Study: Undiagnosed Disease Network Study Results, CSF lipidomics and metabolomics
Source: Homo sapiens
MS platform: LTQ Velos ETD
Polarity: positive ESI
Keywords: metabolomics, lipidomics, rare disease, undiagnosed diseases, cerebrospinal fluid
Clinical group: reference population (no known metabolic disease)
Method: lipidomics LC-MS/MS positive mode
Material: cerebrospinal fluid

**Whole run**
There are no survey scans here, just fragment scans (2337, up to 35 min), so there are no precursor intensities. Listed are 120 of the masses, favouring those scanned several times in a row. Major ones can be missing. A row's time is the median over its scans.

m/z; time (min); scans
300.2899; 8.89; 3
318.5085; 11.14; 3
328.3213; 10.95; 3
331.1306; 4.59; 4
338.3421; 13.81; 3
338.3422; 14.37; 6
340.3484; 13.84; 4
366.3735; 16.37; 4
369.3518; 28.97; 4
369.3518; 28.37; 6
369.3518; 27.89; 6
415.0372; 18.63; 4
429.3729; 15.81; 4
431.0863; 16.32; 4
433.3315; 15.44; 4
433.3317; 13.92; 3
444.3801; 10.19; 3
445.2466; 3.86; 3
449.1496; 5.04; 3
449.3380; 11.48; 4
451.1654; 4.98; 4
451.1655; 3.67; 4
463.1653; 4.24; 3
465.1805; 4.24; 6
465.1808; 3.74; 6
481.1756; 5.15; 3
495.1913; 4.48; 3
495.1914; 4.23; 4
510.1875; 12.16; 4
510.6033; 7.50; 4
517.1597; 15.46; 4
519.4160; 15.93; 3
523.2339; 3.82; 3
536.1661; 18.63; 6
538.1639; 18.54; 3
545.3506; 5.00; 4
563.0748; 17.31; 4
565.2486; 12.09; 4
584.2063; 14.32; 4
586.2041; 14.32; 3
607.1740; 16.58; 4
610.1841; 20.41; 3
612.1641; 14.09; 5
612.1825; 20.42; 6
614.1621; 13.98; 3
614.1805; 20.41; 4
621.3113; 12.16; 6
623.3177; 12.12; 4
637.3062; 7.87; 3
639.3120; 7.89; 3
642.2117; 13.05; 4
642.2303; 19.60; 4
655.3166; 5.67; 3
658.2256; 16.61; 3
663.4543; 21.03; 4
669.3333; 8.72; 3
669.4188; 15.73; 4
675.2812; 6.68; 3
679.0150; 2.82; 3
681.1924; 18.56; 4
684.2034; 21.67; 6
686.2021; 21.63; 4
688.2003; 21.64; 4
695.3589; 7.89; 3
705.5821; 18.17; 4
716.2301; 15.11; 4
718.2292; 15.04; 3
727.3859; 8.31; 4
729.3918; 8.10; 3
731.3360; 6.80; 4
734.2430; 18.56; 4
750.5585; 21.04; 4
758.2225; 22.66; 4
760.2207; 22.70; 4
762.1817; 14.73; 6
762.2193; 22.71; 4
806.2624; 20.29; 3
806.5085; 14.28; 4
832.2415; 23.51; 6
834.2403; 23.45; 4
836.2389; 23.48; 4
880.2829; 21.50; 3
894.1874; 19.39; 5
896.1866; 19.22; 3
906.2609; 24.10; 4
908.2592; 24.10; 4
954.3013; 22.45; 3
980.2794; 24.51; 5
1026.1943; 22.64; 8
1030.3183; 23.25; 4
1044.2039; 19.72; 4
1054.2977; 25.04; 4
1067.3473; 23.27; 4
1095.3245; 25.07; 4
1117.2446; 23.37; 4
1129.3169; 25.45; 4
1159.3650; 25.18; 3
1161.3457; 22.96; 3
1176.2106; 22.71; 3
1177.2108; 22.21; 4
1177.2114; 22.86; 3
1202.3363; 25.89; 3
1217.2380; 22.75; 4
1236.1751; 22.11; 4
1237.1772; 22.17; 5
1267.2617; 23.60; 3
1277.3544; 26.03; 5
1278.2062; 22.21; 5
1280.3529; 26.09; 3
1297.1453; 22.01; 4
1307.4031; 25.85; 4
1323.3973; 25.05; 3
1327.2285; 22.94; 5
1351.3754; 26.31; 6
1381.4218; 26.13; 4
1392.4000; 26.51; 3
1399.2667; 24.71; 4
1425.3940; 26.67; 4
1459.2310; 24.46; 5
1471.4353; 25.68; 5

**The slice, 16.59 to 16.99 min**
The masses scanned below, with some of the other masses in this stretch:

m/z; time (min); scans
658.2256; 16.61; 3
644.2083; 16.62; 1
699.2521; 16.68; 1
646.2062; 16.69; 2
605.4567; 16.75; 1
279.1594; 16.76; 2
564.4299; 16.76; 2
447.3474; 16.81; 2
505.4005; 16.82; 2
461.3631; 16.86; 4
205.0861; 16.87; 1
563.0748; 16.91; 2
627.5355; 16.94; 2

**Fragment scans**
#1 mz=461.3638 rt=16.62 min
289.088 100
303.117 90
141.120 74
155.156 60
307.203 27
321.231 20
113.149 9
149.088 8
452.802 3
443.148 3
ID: Best ion formula, uncertain: C29H49O4+. This scan alone may not settle the call. Much of the strong signal is not assigned to this ion.

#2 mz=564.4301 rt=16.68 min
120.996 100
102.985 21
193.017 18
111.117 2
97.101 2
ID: Ion formula C30H62NO6S+; adduct and structure open. Estimated probability 0.92.
Annotated peaks:
102.985 C3H3O2S+
120.996 C3H5O3S+
193.017 C6H9O5S+

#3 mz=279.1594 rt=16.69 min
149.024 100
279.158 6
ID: Likely formula C16H22O4 ([M+H]+, ion C16H23O4+). Estimated probability 0.84. Likely class: Benzene and substituted derivatives.
Ranked candidates for C16H22O4 [M+H]+:
Dibutyl phthalate, CCCCOC(=O)c1ccccc1C(=O)OCCCC, p=0.34
Diisobutyl phthalate, CC(C)COC(=O)c1ccccc1C(=O)OCC(C)C, p=0.07
Octyl hydrogen phthalate, CCCCCCCCOC(=O)c1ccccc1C(=O)O, p=0.06
none of these, p=0.53
Annotated peaks:
149.024 C8H5O3+ (C8H18O lost)
279.158 C16H23O4+ (precursor)

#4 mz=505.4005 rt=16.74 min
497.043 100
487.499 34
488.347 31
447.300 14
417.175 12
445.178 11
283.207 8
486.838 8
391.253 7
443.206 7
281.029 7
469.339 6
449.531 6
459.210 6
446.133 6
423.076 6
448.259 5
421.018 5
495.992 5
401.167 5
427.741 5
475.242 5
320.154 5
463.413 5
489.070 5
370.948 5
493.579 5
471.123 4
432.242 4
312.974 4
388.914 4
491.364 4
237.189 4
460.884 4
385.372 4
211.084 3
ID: Best ion formula, uncertain: C30H53N2O4+. This scan alone may not settle the call. Much of the strong signal is not assigned to this ion.

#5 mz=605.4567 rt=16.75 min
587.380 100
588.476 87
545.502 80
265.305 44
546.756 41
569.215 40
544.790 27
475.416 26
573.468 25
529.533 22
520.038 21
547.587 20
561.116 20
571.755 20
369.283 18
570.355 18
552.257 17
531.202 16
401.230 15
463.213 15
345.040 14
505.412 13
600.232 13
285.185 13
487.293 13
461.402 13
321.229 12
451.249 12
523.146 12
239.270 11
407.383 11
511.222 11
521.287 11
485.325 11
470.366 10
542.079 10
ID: Best ion formula, uncertain: C40H61O4+.

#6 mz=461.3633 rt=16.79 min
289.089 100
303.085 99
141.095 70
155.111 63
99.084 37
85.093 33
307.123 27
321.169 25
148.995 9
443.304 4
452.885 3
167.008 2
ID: Best ion formula, uncertain: C29H49O4+. This scan alone may not settle the call. Much of the strong signal is not assigned to this ion.

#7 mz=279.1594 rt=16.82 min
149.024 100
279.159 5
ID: Likely formula C16H22O4 ([M+H]+, ion C16H23O4+). Estimated probability 0.87. Likely class: Benzene and substituted derivatives.
Annotated peaks:
149.024 C8H5O3+ (C8H18O lost)
279.159 C16H23O4+ (precursor)

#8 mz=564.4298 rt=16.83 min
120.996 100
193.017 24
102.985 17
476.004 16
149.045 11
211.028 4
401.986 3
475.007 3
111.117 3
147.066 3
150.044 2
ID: Likely formula C30H58O6S ([M+NH4]+, ion C30H62NO6S+). Estimated probability 0.81.
Ranked candidates for C30H58O6S [M+NH4]+:
Propanoic acid, 3,3'-sulfonylbis-, didodecyl ester, CCCCCCCCCCCCOC(=O)CCS(=O)(=O)CCC(=O)OCCCCCCCCCCCC, p=0.46
none of these, p=0.54
Annotated peaks:
102.985 C3H3O2S+
120.996 C3H5O3S+
149.045 C5H9O5+
193.017 C6H9O5S+

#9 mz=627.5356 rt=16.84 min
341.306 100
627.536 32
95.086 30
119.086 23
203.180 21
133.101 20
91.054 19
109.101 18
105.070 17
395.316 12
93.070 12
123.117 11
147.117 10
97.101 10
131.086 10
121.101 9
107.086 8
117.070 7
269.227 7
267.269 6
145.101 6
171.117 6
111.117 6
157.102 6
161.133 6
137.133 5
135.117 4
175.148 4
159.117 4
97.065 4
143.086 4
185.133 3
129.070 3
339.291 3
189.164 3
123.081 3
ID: Best ion formula, uncertain: C41H71O4+.
Annotated peaks:
91.054 C7H7+
93.070 C7H9+
95.086 C7H11+
97.065 C6H9O+
97.101 C7H13+
105.070 C8H9+
107.086 C8H11+
109.101 C8H13+
111.117 C8H15+
117.070 C9H9+
119.086 C9H11+
121.101 C9H13+
123.117 C9H15+
131.086 C10H11+
133.101 C10H13+
135.117 C10H15+
137.133 C10H17+
145.101 C11H13+
147.117 C11H15+
157.102 C12H13+
159.117 C12H15+
161.133 C12H17+
171.117 C13H15+
175.148 C13H19+
203.180 C15H23+
267.269 C18H35O+
269.227 C20H29+
341.306 C21H41O3+
395.316 C24H43O4+
627.536 C41H71O4+ (precursor)

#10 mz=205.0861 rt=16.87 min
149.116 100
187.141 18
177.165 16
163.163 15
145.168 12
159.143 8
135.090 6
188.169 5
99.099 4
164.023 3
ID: Best ion formula, uncertain: C12H13O3+. This scan alone may not settle the call. Much of the strong signal is not assigned to this ion.

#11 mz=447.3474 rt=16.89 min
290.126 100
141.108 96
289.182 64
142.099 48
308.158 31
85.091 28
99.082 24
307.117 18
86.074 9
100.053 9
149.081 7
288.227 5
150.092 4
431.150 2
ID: Best ion formula, uncertain: C28H47O4+. This scan alone may not settle the call. Much of the strong signal is not assigned to this ion.

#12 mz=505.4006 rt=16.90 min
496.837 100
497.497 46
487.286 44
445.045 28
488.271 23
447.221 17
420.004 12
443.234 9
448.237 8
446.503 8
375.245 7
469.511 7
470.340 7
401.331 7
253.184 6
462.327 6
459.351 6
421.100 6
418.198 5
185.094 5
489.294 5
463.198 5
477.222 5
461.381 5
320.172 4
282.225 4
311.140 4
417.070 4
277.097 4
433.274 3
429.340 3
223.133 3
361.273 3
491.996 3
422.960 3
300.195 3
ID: Best ion formula, uncertain: C30H53N2O4+. This scan alone may not settle the call. Much of the strong signal is not assigned to this ion.

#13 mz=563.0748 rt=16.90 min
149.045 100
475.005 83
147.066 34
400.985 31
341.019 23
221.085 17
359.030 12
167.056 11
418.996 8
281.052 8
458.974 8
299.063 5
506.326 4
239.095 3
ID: Likely siloxane background ion. Estimated probability 0.95.

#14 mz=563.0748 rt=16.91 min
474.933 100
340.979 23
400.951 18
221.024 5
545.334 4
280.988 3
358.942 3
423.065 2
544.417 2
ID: Likely inorganic or metal-containing ion. This scan alone may not settle the call. Estimated probability 0.78.

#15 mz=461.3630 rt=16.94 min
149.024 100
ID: Tentatively 1-O-decyl 2-O-undecyl benzene-1,2-dicarboxylate, CCCCCCCCCCCOC(=O)c1ccccc1C(=O)OCCCCCCCCCC or a related isomer (C29H48O4, [M+H]+). Estimated probability 0.51. Likely class: Benzene and substituted derivatives.
Ranked candidates for C29H48O4 [M+H]+:
1-O-decyl 2-O-undecyl benzene-1,2-dicarboxylate, CCCCCCCCCCCOC(=O)c1ccccc1C(=O)OCCCCCCCCCC, p=0.37
1-O-decyl 2-O-(9-methyldecyl) benzene-1,2-dicarboxylate, CCCCCCCCCCOC(=O)c1ccccc1C(=O)OCCCCCCCCC(C)C, p=0.12
2-O-(8-methylnonyl) 1-O-undecyl benzene-1,2-dicarboxylate, CCCCCCCCCCCOC(=O)c1ccccc1C(=O)OCCCCCCCC(C)C, p=0.06
CC(C)CCCCCCCCOC(=O)c1ccccc1C(=O)OCCCCCCCC(C)C, p=0.03
CC(C)CCCCCCCCCCOC(=O)c1ccccc1C(=O)OCCCCCC(C)C, p=0.03
none of these, p=0.39
Annotated peaks:
149.024 C8H5O3+

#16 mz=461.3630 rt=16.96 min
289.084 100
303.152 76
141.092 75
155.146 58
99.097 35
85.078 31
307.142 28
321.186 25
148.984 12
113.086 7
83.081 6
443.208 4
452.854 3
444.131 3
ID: Ion formula C29H49O4+; adduct and structure open. This scan alone may not settle the call. Much of the strong signal is not assigned to this ion.

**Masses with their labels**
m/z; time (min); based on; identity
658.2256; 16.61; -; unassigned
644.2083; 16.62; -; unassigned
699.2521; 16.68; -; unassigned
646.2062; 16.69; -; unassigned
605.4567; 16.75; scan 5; tentatively C40H61O4+
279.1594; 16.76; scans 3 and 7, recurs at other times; probably C16H22O4 [M+H]+ (perhaps background, or a peak's tail)
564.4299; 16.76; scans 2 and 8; probably C30H58O6S [M+NH4]+
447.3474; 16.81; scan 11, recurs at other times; tentatively C28H47O4+ (the spectrum may be mixed) (perhaps background, or a peak's tail)
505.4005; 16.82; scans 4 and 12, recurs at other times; tentatively C30H53N2O4+ (the spectrum may be mixed) (perhaps background, or a peak's tail)
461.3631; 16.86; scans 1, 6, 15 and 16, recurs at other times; tentatively 1-O-decyl 2-O-undecyl benzene-1,2-dicarboxylate or an isomer, C29H48O4 [M+H]+, usually a lab contaminant (perhaps background, or a peak's tail)
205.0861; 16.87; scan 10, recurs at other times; tentatively C12H13O3+ (the spectrum may be mixed) (perhaps background, or a peak's tail)
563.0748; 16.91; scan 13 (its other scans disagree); probably a siloxane background ion
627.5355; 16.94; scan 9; tentatively C41H71O4+